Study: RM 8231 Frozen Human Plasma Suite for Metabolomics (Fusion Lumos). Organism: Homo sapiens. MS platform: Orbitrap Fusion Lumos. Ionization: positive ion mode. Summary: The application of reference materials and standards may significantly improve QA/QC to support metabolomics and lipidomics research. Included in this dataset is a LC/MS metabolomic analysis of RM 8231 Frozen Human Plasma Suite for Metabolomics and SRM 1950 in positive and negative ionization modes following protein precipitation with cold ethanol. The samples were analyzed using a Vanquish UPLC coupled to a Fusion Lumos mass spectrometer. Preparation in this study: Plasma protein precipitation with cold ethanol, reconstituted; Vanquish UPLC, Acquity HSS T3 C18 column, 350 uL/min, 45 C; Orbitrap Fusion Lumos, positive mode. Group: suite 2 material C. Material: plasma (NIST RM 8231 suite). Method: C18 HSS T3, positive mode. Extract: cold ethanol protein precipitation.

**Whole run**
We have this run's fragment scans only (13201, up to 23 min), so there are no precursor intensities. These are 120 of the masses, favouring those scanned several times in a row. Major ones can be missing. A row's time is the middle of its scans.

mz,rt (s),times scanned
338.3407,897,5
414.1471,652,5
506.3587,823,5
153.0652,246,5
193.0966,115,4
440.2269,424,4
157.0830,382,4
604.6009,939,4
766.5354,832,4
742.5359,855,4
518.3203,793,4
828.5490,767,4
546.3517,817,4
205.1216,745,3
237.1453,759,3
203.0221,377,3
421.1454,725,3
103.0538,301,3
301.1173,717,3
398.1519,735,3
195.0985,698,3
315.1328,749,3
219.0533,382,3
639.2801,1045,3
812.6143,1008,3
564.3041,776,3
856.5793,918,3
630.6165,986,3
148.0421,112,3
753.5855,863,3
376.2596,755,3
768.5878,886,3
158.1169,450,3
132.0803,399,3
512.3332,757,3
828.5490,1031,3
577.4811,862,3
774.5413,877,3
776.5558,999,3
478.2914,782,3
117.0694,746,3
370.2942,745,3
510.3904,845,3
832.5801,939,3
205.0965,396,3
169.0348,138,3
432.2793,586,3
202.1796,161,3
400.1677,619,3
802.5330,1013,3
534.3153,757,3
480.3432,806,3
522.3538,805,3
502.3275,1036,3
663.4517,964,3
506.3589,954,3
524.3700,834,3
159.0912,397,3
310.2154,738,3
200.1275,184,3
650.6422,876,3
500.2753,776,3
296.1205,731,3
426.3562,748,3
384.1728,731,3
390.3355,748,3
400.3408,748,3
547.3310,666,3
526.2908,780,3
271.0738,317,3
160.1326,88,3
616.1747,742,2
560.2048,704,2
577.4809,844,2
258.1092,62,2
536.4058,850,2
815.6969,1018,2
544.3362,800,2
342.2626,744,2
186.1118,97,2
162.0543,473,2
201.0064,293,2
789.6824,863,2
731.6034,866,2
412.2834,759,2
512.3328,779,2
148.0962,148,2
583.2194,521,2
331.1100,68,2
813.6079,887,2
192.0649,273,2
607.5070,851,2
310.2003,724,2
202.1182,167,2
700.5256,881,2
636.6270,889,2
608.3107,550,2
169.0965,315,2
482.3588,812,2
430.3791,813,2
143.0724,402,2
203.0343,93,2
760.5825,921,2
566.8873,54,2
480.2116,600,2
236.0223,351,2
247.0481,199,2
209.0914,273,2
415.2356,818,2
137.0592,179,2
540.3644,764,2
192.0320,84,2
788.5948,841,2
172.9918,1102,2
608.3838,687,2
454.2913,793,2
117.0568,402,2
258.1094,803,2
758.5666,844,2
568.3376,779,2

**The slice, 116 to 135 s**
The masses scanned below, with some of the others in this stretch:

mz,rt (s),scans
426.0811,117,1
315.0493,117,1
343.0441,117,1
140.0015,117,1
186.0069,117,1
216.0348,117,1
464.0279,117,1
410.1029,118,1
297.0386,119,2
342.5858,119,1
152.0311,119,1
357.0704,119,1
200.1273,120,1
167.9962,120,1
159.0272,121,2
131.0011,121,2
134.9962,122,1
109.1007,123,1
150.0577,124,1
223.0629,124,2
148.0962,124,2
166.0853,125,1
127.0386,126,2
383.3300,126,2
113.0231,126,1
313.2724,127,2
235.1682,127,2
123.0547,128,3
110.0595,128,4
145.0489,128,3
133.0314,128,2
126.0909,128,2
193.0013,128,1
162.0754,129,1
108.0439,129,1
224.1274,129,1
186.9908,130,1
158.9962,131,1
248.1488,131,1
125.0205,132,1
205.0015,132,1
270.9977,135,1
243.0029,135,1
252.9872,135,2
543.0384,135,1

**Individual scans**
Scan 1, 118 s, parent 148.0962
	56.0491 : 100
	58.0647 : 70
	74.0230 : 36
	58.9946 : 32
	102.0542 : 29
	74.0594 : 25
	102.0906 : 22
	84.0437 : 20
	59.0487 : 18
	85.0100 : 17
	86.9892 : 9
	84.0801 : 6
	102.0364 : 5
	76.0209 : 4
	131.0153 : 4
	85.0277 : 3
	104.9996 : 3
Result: Ion formula C6H14NO3+; adduct and structure open. Likely class: Carboxylic acids and derivatives.
Peak assignments:
56.0491: C3H6N+ loss of C3H8O3
58.0647: C3H8N+ loss of C3H6O3
59.0487: C3H7O+ loss of C3H7NO2
74.0230: C2H4NO2+ loss of C4H10O
74.0594: C3H8NO+ loss of C3H6O2
84.0437: C4H6NO+
84.0801: C5H10N+ loss of CH2O2 + H2O
102.0542: C4H8NO2+ loss of C2H6O
102.0906: C5H12NO+ loss of CH2O2

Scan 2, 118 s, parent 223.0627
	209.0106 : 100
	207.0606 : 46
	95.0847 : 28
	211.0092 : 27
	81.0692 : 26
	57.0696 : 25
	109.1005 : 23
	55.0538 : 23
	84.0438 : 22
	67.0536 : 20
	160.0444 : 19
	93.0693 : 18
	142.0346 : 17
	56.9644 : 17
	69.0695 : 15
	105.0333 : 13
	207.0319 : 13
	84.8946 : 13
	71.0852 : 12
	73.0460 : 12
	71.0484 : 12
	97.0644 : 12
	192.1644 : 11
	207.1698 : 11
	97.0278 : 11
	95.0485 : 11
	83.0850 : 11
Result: Low-mass fragments fit 97.0644 C6H9O+, 95.0847 C7H11+, 95.0485 C6H7O+, 93.0693 C7H9+, 84.0438 C4H6NO+, 83.0850 C6H11+, 81.0692 C6H9+, 71.0852 C5H11+, 71.0484 C4H7O+, 69.0695 C5H9+, 67.0536 C5H7+, 57.0696 C4H9+, 55.0538 C4H7+. Commonly read as 84.0438 (glutamate or glutamine fragment), though other structures fit. No confident formula. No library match.

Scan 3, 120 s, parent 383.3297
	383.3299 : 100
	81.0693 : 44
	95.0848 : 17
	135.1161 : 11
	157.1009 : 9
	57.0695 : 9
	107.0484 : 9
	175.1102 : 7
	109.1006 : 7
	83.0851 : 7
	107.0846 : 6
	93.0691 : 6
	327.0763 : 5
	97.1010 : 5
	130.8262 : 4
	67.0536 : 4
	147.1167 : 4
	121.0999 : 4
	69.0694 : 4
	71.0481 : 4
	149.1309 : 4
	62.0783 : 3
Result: [M+H]+ of C27H42O; a weak lead is 3,5-cholestadien-7-one, CC(C)CCCC(C)C1CCC2C3C(=O)C=C4C=CCCC4(C)C3CCC12C or something close to it.
Peak assignments:
57.0695: C4H9+
67.0536: C5H7+
69.0694: C5H9+
71.0481: C4H7O+
81.0693: C6H9+
83.0851: C6H11+
93.0691: C7H9+
95.0848: C7H11+
97.1010: C7H13+
107.0484: C7H7O+
107.0846: C8H11+
109.1006: C8H13+
121.0999: C9H13+
135.1161: C10H15+
147.1167: C11H15+
149.1309: C11H17+
157.1009: C12H13+
175.1102: C12H15O+
383.3299: C27H43O+ precursor
Candidates for C27H42O [M+H]+, with the chance of each:
0.41 3,5-cholestadien-7-one, CC(C)CCCC(C)C1CCC2C3C(=O)C=C4C=CCCC4(C)C3CCC12C
0.20 CC(C)CCCC(C)C1CCC2C3=CC=C4CC(=O)CCC4(C)C3CCC21C
0.06 CC(C)CCCC(C)C1CCC2C3=CC(=O)C4CC=CCC4(C)C3CCC21C
0.33 other

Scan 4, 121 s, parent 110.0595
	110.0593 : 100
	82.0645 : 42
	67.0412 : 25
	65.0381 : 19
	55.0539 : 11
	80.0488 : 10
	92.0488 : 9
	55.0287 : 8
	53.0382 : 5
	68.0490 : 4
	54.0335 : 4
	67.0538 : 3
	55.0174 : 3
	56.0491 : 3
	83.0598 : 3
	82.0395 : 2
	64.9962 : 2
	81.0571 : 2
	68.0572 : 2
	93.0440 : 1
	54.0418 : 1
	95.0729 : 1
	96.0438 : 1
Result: Ion formula C6H8NO+; adduct and structure open.
Peak assignments:
53.0382: C4H5+ loss of C2H3NO
54.0335: C3H4N+ loss of C3H4O
55.0174: C3H3O+ loss of C3H5N
55.0539: C4H7+ loss of C2HNO
56.0491: C3H6N+ loss of C3H2O
65.0381: C5H5+ loss of CH3NO
67.0538: C5H7+ loss of HNCO
68.0490: C4H6N+ loss of C2H2O
80.0488: C5H6N+ loss of CH2O
82.0645: C5H8N+ loss of CO
92.0488: C6H6N+ loss of H2O
110.0593: C6H8NO+ precursor

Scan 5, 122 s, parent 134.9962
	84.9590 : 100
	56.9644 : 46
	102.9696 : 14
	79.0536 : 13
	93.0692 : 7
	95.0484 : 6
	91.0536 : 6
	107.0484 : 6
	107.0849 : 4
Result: Reads as calcium adduct ion (CaC2H7O4+).

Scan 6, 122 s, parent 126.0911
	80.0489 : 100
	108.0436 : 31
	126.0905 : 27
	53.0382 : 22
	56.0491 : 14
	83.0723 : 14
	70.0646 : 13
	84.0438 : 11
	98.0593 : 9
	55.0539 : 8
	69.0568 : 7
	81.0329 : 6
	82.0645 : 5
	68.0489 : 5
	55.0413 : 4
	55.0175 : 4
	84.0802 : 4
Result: Ion formula C7H12NO+; adduct and structure open.
Peak assignments:
53.0382: C4H5+ loss of C3H7NO
55.0175: C3H3O+ loss of C4H9N
55.0539: C4H7+ loss of C3H5NO
56.0491: C3H6N+ loss of C4H6O
68.0489: C4H6N+ loss of C3H6O
70.0646: C4H8N+ loss of C3H4O
80.0489: C5H6N+ loss of C2H6O
81.0329: C5H5O+ loss of C2H7N
82.0645: C5H8N+ loss of C2H4O
84.0438: C4H6NO+ loss of C3H6
98.0593: C5H8NO+ loss of C2H4
126.0905: C7H12NO+ precursor

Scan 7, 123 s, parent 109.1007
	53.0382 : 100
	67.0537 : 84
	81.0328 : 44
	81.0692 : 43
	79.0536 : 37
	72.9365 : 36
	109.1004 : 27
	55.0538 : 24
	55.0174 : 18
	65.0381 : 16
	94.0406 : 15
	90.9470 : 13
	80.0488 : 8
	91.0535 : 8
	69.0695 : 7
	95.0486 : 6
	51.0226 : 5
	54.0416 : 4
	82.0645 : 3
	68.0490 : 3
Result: Ion formula C8H13+; adduct and structure open. Possibly formed in the source.
Peak assignments:
51.0226: C4H3+ loss of C4H10
53.0382: C4H5+ loss of C4H8
55.0538: C4H7+ loss of C4H6
65.0381: C5H5+ loss of C3H8
67.0537: C5H7+ loss of C3H6
69.0695: C5H9+ loss of C3H4
79.0536: C6H7+ loss of C2H6
81.0692: C6H9+ loss of C2H4
109.1004: C8H13+ precursor

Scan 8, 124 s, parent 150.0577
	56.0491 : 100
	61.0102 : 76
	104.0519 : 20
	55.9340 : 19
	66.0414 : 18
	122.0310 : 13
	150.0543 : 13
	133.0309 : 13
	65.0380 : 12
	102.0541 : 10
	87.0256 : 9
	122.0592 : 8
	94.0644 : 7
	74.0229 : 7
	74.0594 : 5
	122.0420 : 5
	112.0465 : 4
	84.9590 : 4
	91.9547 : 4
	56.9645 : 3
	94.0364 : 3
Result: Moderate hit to Methionine, CSCCC(N)C(=O)O; C5H11NO2S as [M+H]+. The formula is firmer than the structure. (Organic acids and derivatives > Carboxylic acids and derivatives).
Peak assignments:
56.0491: C3H6N+ loss of C2H6O2S
61.0102: C2H5S+ loss of C3H7NO2
74.0229: C2H4NO2+ loss of C3H8S
74.0594: C3H8NO+ loss of C2H4OS
87.0256: C4H7S+ loss of CH5NO2
102.0541: C4H8NO2+ loss of CH4S
104.0519: C4H10NS+ loss of CH2O2
133.0309: C5H9O2S+ loss of NH3

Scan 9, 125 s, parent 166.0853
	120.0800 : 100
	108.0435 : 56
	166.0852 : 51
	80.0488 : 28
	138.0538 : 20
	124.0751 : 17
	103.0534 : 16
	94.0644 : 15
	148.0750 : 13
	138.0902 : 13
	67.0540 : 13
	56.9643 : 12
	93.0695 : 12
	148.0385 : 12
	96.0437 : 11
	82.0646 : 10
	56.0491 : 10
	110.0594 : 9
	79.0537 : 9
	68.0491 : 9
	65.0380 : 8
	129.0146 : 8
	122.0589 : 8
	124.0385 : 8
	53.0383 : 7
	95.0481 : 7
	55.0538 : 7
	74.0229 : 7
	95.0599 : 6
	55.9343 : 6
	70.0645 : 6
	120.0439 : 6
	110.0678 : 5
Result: Ion formula C9H12NO2+; adduct and structure open.
Peak assignments:
53.0383: C4H5+
55.0538: C4H7+
56.0491: C3H6N+
65.0380: C5H5+
67.0540: C5H7+ loss of C4H5NO2
68.0491: C4H6N+ loss of C5H6O2
70.0645: C4H8N+ loss of C5H4O2
74.0229: C2H4NO2+ loss of C7H8
79.0537: C6H7+ loss of C3H5NO2
80.0488: C5H6N+ loss of C4H6O2
82.0646: C5H8N+ loss of C4H4O2
93.0695: C7H9+ loss of C2H3NO2
94.0644: C6H8N+ loss of C3H4O2
95.0481: C6H7O+ loss of C3H5NO
96.0437: C5H6NO+ loss of C4H6O
103.0534: C8H7+ loss of CH5NO2
108.0435: C6H6NO+ loss of C3H6O
110.0594: C6H8NO+ loss of C3H4O
120.0439: C7H6NO+ loss of C2H6O
120.0800: C8H10N+ loss of CH2O2
122.0589: C7H8NO+ loss of C2H4O
124.0385: C6H6NO2+ loss of C3H6
124.0751: C7H10NO+ loss of C2H2O
138.0538: C7H8NO2+ loss of C2H4
138.0902: C8H12NO+ loss of CO
148.0750: C9H10NO+ loss of H2O
166.0852: C9H12NO2+ precursor

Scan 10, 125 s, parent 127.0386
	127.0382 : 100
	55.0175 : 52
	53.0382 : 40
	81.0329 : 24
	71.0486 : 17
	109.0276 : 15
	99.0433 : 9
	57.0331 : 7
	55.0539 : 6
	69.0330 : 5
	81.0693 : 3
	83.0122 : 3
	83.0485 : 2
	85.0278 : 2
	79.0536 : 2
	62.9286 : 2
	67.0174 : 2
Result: Ion formula C6H7O3+; adduct and structure open.
Peak assignments:
53.0382: C4H5+ loss of C2H2O3
55.0175: C3H3O+ loss of C3H4O2
55.0539: C4H7+ loss of C2O3
57.0331: C3H5O+ loss of C3H2O2
69.0330: C4H5O+ loss of C2H2O2
71.0486: C4H7O+ loss of C2O2
81.0329: C5H5O+ loss of CH2O2
83.0122: C4H3O2+ loss of C2H4O
83.0485: C5H7O+ loss of CO2
85.0278: C4H5O2+ loss of C2H2O
99.0433: C5H7O2+ loss of CO
109.0276: C6H5O2+ loss of H2O
127.0382: C6H7O3+ precursor

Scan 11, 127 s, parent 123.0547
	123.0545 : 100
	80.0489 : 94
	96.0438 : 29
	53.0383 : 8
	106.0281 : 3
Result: Putatively Nicotinamide (C6H6N2O, [M+H]+): NC(=O)c1cccnc1.
Peak assignments:
53.0383: C4H5+ loss of C2H2N2O
80.0489: C5H6N+ loss of HNCO
96.0438: C5H6NO+ loss of HCN
106.0281: C6H4NO+ loss of NH3
123.0545: C6H7N2O+ precursor

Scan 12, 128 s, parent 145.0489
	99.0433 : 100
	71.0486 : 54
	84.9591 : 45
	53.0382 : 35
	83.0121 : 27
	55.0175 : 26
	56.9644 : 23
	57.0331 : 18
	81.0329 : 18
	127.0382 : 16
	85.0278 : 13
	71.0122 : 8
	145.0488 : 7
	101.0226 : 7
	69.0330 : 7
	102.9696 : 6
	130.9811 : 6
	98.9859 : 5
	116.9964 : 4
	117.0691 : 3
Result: Ion formula C6H9O4+; adduct and structure open.
Peak assignments:
53.0382: C4H5+ loss of C2H4O4
55.0175: C3H3O+ loss of C3H6O3
57.0331: C3H5O+ loss of C3H4O3
69.0330: C4H5O+ loss of C2H4O3
71.0122: C3H3O2+ loss of C3H6O2
71.0486: C4H7O+ loss of C2H2O3
81.0329: C5H5O+ loss of CH2O2 + H2O
83.0121: C4H3O2+ loss of C2H6O2
85.0278: C4H5O2+ loss of C2H4O2
99.0433: C5H7O2+ loss of CH2O2
101.0226: C4H5O3+ loss of C2H4O
127.0382: C6H7O3+ loss of H2O
145.0488: C6H9O4+ precursor

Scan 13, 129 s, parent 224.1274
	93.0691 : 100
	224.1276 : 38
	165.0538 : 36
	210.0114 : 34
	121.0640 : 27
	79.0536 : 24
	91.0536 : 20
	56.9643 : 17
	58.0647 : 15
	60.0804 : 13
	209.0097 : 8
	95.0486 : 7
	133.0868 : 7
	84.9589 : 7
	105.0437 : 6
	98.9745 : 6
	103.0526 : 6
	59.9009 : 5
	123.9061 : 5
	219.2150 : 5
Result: Ion formula C12H18NO3+; adduct and structure open.
Peak assignments:
58.0647: C3H8N+
60.0804: C3H10N+
79.0536: C6H7+
91.0536: C7H7+
93.0691: C7H9+
95.0486: C6H7O+
103.0526: C8H7+
121.0640: C8H9O+
165.0538: C9H9O3+ loss of C3H9N
224.1276: C12H18NO3+ precursor
Candidates for C12H18NO3 [M]+, with the chance of each:
0.10 tyrosine betaine, C[N+](C)(C)C(Cc1ccc(O)cc1)C(=O)O
0.05 C[N+](C)(C)CC(OC(=O)O)c1ccccc1 (in silico)
0.85 other

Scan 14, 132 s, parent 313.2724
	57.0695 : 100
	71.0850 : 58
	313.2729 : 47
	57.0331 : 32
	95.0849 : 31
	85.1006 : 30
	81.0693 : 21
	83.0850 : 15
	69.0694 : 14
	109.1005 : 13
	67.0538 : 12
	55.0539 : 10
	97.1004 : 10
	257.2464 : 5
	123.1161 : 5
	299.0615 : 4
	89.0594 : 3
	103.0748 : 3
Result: Lipid MG 16:0 (C19H38O4, [M+H-H2O]+); chains and positions are not fixed.
Peak assignments:
55.0539: C4H7+
57.0331: C3H5O+
57.0695: C4H9+
67.0538: C5H7+
69.0694: C5H9+
71.0850: C5H11+
81.0693: C6H9+
83.0850: C6H11+
85.1006: C6H13+
95.0849: C7H11+
97.1004: C7H13+
109.1005: C8H13+
123.1161: C9H15+
257.2464: C16H33O2+ loss of C3H4O
313.2729: C19H37O3+ precursor

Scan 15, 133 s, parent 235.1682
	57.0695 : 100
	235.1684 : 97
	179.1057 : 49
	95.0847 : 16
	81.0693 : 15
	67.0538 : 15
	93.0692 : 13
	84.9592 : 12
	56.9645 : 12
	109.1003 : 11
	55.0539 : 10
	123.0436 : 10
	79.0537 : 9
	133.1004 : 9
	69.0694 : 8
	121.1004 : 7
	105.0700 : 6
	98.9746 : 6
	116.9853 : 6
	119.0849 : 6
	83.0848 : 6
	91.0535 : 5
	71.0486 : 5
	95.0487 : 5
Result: Ion formula C15H23O2+; adduct and structure open.
Peak assignments:
55.0539: C4H7+
57.0695: C4H9+
67.0538: C5H7+
69.0694: C5H9+
71.0486: C4H7O+
79.0537: C6H7+
81.0693: C6H9+
83.0848: C6H11+
91.0535: C7H7+
93.0692: C7H9+
95.0487: C6H7O+
95.0847: C7H11+
105.0700: C8H9+
109.1003: C8H13+
119.0849: C9H11+
121.1004: C9H13+
123.0436: C7H7O2+
133.1004: C10H13+
179.1057: C11H15O2+ loss of C4H8
235.1684: C15H23O2+ precursor

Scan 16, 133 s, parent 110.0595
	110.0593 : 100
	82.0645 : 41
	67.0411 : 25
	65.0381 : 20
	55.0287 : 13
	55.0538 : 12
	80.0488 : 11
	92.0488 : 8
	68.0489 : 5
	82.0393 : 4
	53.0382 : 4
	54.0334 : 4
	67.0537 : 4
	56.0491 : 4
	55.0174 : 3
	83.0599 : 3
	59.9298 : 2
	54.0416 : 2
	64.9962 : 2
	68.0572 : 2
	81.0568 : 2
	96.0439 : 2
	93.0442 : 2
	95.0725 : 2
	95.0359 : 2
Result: Ion formula C6H8NO+; adduct and structure open.
Peak assignments:
53.0382: C4H5+ loss of C2H3NO
54.0334: C3H4N+ loss of C3H4O
55.0174: C3H3O+ loss of C3H5N
55.0538: C4H7+ loss of C2HNO
56.0491: C3H6N+ loss of C3H2O
65.0381: C5H5+ loss of CH3NO
67.0537: C5H7+ loss of HNCO
68.0489: C4H6N+ loss of C2H2O
80.0488: C5H6N+ loss of CH2O
82.0645: C5H8N+ loss of CO
92.0488: C6H6N+ loss of H2O
96.0439: C5H6NO+ loss of CH2
110.0593: C6H8NO+ precursor

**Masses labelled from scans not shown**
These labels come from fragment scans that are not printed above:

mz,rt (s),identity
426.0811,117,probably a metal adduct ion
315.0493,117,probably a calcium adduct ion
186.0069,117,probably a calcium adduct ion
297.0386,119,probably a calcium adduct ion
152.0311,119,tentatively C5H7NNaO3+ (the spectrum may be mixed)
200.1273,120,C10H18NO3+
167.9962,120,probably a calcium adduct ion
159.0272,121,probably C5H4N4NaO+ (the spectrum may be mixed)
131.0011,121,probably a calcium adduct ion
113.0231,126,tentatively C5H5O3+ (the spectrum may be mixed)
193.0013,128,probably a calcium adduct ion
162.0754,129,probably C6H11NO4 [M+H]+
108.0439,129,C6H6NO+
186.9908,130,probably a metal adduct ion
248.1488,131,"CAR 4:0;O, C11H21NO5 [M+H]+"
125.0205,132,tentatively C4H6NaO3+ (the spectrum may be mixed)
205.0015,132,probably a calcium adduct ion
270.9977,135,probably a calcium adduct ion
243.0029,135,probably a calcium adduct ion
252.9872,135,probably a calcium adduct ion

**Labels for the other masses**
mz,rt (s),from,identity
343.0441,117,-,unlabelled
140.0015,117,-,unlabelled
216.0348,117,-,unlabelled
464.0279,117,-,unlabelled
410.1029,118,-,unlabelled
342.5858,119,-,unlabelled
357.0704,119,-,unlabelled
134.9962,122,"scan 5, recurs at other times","probably a calcium adduct ion (perhaps background, or a peak's tail)"
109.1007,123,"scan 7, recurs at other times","C8H13+ (perhaps background, or a peak's tail)"
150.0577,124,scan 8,"tentatively Methionine or an isomer, C5H11NO2S [M+H]+"
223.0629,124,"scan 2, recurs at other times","unlabelled (perhaps background, or a peak's tail)"
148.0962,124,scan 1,C6H14NO3+
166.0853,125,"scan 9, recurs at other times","C9H12NO2+ (perhaps background, or a peak's tail)"
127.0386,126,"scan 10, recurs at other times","C6H7O3+ (perhaps background, or a peak's tail)"
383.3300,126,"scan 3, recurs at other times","tentatively 3,5-cholestadien-7-one or an isomer, C27H42O [M+H]+ (perhaps background, or a peak's tail)"
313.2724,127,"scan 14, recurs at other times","MG 16:0, C19H38O4 [M+H-H2O]+ (perhaps background, or a peak's tail)"
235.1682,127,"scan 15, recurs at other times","C15H23O2+ (perhaps background, or a peak's tail)"
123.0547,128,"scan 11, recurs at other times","putatively Nicotinamide, C6H6N2O [M+H]+ (perhaps background, or a peak's tail)"
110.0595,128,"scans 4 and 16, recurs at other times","C6H8NO+ (perhaps background, or a peak's tail)"
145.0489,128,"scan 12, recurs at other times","C6H9O4+ (perhaps background, or a peak's tail)"
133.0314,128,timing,probably [M+H-NH3]+ of the molecule that gives 150.0577 (tentatively Methionine or an isomer)
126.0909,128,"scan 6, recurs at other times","C7H12NO+ (perhaps background, or a peak's tail)"
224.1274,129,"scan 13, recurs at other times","C12H18NO3+ (perhaps background, or a peak's tail)"
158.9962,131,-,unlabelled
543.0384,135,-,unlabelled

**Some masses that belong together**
- At 124 s, 2 masses probably come from one molecule, tentatively Methionine or an isomer (C5H11NO2S): 150.0577 [M+H]+ and 133.0314 [M+H-NH3]+.